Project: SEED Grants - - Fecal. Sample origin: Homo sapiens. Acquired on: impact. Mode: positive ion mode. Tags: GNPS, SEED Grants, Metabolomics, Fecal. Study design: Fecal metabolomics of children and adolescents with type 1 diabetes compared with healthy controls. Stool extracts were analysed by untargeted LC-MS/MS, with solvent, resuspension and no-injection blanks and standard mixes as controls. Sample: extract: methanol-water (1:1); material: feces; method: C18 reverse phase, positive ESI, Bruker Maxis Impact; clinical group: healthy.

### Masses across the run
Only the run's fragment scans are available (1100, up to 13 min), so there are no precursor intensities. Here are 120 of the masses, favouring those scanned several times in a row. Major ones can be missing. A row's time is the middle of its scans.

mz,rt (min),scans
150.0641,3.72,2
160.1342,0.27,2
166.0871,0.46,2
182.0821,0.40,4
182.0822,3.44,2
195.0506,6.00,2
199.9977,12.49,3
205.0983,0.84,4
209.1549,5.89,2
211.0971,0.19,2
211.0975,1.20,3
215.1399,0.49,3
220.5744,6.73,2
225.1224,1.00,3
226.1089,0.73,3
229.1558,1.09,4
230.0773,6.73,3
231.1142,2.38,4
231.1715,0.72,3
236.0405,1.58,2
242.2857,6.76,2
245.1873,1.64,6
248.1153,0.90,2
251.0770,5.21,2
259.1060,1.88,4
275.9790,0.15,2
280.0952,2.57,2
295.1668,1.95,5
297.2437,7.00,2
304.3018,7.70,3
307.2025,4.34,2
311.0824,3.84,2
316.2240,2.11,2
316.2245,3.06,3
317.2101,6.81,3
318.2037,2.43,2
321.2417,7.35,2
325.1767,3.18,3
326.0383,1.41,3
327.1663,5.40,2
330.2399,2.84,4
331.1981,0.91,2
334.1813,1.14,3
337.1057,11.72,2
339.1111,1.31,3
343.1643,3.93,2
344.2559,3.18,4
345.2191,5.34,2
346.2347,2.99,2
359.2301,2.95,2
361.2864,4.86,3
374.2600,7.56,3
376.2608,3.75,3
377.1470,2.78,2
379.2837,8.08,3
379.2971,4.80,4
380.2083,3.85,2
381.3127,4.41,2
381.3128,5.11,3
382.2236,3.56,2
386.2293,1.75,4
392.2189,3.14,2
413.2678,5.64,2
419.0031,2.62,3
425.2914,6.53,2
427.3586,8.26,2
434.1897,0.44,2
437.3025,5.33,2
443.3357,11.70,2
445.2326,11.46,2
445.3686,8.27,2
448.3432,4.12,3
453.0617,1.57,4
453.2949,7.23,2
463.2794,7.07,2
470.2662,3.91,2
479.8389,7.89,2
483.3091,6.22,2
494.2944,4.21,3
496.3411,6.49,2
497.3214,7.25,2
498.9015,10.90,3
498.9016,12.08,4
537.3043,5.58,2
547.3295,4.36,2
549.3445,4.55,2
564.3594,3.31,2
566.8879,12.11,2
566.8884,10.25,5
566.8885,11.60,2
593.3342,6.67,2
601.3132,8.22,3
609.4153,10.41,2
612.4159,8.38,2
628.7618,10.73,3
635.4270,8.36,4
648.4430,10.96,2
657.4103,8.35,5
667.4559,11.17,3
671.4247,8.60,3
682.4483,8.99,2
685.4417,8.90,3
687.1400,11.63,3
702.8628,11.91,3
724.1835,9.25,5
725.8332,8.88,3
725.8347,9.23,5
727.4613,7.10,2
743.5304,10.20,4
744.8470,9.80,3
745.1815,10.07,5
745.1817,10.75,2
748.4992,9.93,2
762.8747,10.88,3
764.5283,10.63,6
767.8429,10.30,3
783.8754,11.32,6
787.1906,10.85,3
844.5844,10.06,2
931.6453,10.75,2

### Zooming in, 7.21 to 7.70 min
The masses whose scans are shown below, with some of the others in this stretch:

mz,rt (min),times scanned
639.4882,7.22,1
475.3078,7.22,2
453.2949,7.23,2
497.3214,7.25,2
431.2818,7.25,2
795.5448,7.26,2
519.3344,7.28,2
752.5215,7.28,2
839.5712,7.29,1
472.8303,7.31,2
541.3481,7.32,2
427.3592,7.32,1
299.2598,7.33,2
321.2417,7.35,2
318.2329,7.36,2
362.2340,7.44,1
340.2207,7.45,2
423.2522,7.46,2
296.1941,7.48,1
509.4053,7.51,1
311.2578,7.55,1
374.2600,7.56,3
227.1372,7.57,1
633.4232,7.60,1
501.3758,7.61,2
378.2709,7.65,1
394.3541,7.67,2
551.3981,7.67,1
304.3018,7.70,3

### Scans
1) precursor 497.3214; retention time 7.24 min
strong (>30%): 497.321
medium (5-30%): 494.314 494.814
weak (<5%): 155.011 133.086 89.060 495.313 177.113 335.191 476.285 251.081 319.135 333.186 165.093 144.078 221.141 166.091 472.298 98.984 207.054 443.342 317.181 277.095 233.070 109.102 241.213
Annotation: By mass alone: 165.093 C10H13O2+, 109.102 C8H13+, 89.060 C4H9O2+.

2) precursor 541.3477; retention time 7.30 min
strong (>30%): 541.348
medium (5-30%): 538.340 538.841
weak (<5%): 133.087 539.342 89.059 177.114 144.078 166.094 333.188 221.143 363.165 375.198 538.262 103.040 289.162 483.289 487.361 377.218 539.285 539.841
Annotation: By mass alone: 103.040 C4H7O3+, 89.059 C4H9O2+.

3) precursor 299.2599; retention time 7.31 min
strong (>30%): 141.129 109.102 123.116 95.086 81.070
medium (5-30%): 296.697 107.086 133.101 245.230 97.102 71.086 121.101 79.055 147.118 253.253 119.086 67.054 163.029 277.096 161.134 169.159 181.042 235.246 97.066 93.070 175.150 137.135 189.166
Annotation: Ion formula C18H35O3+; adduct and structure open. Likely class: Fatty Acyls.
Peak formulas, by exact mass:
253.253 = C17H33O+ (loss of CH2O2)
169.159 = C11H21O+ (loss of C7H14O2)
161.134 = C12H17+
147.118 = C11H15+
141.129 = C9H17O+ (loss of C9H18O2)
133.101 = C10H13+
123.116 = C9H15+ (loss of C9H20O3)
121.101 = C9H13+
119.086 = C9H11+
109.102 = C8H13+ (loss of C10H22O3)
107.086 = C8H11+
97.102 = C7H13+
97.066 = C6H9O+
95.086 = C7H11+
93.070 = C7H9+
81.070 = C6H9+
79.055 = C6H7+
71.086 = C5H11+
67.054 = C5H7+

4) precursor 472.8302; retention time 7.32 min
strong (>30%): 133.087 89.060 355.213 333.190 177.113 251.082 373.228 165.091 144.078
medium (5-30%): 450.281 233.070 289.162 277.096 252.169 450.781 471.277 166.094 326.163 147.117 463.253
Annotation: By mass alone: 133.087 C6H13O3+, 89.060 C4H9O2+.

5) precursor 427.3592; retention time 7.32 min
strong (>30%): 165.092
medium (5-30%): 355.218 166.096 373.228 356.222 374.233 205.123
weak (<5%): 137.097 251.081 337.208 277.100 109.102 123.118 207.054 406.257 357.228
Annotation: Tentative formulas, best first: C29H47O2+ 0.27.

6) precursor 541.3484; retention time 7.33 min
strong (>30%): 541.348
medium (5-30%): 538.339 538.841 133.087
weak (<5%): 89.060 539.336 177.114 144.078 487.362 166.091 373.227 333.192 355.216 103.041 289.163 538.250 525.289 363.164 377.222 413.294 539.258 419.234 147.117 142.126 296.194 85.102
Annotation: By mass alone: 147.117 C11H15+, 133.087 C6H13O3+, 89.060 C4H9O2+, 85.102 C6H13+.

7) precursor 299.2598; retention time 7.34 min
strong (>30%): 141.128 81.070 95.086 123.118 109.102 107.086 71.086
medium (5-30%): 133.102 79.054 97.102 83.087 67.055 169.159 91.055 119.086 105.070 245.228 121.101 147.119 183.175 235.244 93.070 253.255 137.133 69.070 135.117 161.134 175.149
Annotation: [M+H]+ of C18H34O3; best candidate, uncertain: 10-Oxooctadecanoic acid, CCCCCCCCC(=O)CCCCCCCCC(=O)O.
Structure candidates for C18H34O3 [M+H]+, most likely first:
10-Oxooctadecanoic acid, CCCCCCCCC(=O)CCCCCCCCC(=O)O 0.51
none of these 0.49
Peak formulas, by exact mass:
253.255 = C17H33O+ (loss of CH2O2)
245.228 = C18H29+ (loss of 3 H2O)
235.244 = C17H31+ (loss of CH2O2 + H2O)
183.175 = C12H23O+ (loss of C6H12O2)
169.159 = C11H21O+ (loss of C7H14O2)
161.134 = C12H17+
141.128 = C9H17O+ (loss of C9H18O2)
137.133 = C10H17+ (loss of C8H18O3)
135.117 = C10H15+
133.102 = C10H13+
123.118 = C9H15+ (loss of C9H20O3)
121.101 = C9H13+
119.086 = C9H11+
109.102 = C8H13+ (loss of C10H22O3)
107.086 = C8H11+
105.070 = C8H9+
97.102 = C7H13+
95.086 = C7H11+
93.070 = C7H9+
91.055 = C7H7+
83.087 = C6H11+
81.070 = C6H9+
79.054 = C6H7+
71.086 = C5H11+
69.070 = C5H9+
67.055 = C5H7+

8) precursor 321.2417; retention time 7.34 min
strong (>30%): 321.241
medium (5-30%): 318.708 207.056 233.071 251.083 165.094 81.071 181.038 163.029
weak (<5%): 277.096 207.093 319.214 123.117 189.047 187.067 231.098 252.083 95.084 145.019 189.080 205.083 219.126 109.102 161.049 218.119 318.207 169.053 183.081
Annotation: Elutes with scan 7, and together they fit one molecule, C18H34O3, as [M+H]+ there and [M+Na]+ here. That would make the ion C18H34NaO3+.

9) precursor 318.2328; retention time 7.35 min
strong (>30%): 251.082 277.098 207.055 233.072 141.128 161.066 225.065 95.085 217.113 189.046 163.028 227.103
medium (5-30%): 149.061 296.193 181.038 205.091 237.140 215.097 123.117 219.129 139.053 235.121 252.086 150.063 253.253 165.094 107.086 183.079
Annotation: By mass alone: 107.086 C8H11+.

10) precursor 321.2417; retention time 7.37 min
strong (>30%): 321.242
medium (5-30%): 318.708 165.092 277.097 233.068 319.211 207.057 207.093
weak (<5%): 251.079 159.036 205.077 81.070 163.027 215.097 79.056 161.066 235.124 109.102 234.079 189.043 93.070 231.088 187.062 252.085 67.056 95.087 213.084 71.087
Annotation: Comes out with scan 7, and together they fit one molecule, C18H34O3, as [M+H]+ there and [M+Na]+ here. The ion is then C18H34NaO3+.

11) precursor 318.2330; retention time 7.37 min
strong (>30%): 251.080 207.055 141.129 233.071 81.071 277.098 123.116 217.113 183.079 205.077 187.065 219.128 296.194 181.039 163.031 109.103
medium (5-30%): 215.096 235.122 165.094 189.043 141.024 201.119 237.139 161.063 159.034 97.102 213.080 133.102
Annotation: By mass alone: 141.129 C9H17O+, 109.103 C8H13+, 97.102 C7H13+, 81.071 C6H9+.

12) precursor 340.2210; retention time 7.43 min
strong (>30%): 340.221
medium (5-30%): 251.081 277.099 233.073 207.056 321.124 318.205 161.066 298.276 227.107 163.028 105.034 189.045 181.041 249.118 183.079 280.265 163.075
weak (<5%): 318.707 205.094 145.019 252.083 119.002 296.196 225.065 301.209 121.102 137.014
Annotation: By mass alone: 121.102 C9H13+.

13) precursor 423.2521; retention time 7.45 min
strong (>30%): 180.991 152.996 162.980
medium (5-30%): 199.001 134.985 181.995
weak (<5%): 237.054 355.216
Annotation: [M+H]+ of C20H39O7P; best candidate, uncertain: dibutyl 2-dibutoxyphosphorylbutanedioate, CCCCOC(=O)CC(C(=O)OCCCC)P(=O)(OCCCC)OCCCC.
Structure candidates for C20H39O7P [M+H]+, most likely first:
dibutyl 2-dibutoxyphosphorylbutanedioate, CCCCOC(=O)CC(C(=O)OCCCC)P(=O)(OCCCC)OCCCC 0.64
none of these 0.36
Peak formulas, by exact mass:
237.054 = C8H14O6P+ (loss of C12H26O)
199.001 = C4H8O7P+
180.991 = C4H6O6P+
162.980 = C4H4O5P+
152.996 = C3H6O5P+
134.985 = C3H4O4P+

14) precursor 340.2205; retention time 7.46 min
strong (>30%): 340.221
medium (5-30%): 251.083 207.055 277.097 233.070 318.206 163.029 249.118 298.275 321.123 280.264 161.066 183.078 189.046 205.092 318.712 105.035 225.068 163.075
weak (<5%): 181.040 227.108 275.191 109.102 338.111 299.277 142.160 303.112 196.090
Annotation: By mass alone: 142.160 C9H20N+, 109.102 C8H13+.

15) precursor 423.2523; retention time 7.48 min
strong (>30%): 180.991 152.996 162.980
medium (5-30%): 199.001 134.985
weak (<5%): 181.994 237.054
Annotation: [M+H]+ of C20H39O7P; best candidate, uncertain: dibutyl 2-dibutoxyphosphorylbutanedioate, CCCCOC(=O)CC(C(=O)OCCCC)P(=O)(OCCCC)OCCCC.
Structure candidates for C20H39O7P [M+H]+, most likely first:
dibutyl 2-dibutoxyphosphorylbutanedioate, CCCCOC(=O)CC(C(=O)OCCCC)P(=O)(OCCCC)OCCCC 0.64
none of these 0.36
Peak formulas, by exact mass:
199.001 = C4H8O7P+
180.991 = C4H6O6P+
162.980 = C4H4O5P+
152.996 = C3H6O5P+
134.985 = C3H4O4P+

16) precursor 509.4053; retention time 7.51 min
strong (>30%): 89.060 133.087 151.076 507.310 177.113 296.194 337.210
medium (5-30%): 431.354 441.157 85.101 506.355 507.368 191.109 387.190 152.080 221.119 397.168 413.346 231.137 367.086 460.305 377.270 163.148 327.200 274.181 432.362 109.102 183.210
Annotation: C27H57O8+; most likely C27H56O8 as [M+H]+. No structure assigned. A better scan would help confirm this.
Structure candidates for C27H56O8 [M+H]+, most likely first:
CCCCCCCCCCCCCOCCOCCOCCOCCOCCOCCOCCO 0.11
CC(C)CCCCCCCCCCOCCOCCOCCOCCOCCOCCOCCO 0.06
none of these 0.83
Peak formulas, by exact mass:
221.119 = C13H17O3+
191.109 = C12H15O2+
163.148 = C12H19+
151.076 = C9H11O2+
109.102 = C8H13+
85.101 = C6H13+

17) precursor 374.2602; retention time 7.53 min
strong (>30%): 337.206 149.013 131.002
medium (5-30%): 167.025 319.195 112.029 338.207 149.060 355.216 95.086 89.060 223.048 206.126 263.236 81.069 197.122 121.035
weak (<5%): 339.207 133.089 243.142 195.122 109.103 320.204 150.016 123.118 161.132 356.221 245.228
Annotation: By mass alone: 95.086 C7H11+, 89.060 C4H9O2+.

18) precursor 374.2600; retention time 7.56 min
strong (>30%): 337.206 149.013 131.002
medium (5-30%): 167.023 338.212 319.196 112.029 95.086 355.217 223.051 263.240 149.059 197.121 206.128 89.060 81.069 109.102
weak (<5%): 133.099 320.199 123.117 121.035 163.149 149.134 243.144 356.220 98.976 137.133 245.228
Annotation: By mass alone: 109.102 C8H13+, 95.086 C7H11+, 89.060 C4H9O2+.

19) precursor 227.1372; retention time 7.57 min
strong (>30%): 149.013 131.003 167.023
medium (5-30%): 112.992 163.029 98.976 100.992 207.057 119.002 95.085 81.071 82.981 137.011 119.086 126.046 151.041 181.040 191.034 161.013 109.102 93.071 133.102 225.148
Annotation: Unassigned.

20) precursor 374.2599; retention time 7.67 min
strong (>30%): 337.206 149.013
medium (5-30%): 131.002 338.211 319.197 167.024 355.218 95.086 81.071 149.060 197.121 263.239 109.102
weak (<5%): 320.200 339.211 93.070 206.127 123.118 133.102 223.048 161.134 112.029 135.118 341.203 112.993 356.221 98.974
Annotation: By mass alone: 109.102 C8H13+, 95.086 C7H11+, 81.071 C6H9+.

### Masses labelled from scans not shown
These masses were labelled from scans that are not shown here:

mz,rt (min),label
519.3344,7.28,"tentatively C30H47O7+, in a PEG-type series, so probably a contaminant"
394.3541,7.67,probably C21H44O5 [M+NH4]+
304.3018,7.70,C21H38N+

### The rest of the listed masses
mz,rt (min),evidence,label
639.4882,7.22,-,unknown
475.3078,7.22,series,"probably a PEG-type polymer or detergent, in a series with steps of C2H4O"
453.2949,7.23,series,"probably a PEG-type polymer or detergent, in a series with steps of C2H4O"
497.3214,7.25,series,"probably a PEG-type polymer or detergent, in a series with steps of C2H4O"
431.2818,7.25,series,"probably a PEG-type polymer or detergent, in a series with steps of C2H4O"
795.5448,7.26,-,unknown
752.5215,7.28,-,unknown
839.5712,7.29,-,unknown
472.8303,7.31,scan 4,unknown
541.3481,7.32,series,"probably a PEG-type polymer or detergent, in a series with steps of C2H4O"
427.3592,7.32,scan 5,unknown
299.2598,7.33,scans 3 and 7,"tentatively 10-Oxooctadecanoic acid, C18H34O3 [M+H]+"
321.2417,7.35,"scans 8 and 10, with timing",probably [M+Na]+ of the molecule that gives 299.2598 (tentatively 10-Oxooctadecanoic acid)
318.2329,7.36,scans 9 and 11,unknown
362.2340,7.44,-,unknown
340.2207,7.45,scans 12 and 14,unknown
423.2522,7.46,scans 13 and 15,"tentatively dibutyl 2-dibutoxyphosphorylbutanedioate, C20H39O7P [M+H]+, usually a lab contaminant"
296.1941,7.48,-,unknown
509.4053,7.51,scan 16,probably C27H56O8 [M+H]+
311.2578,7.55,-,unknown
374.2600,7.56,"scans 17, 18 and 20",unknown
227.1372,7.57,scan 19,unknown
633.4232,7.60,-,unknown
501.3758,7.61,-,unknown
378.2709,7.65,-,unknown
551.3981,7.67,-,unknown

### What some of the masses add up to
- At 7.33 min, 2 masses probably come from one molecule, tentatively 10-Oxooctadecanoic acid (C18H34O3): 299.2598 [M+H]+ and 321.2417 [M+Na]+.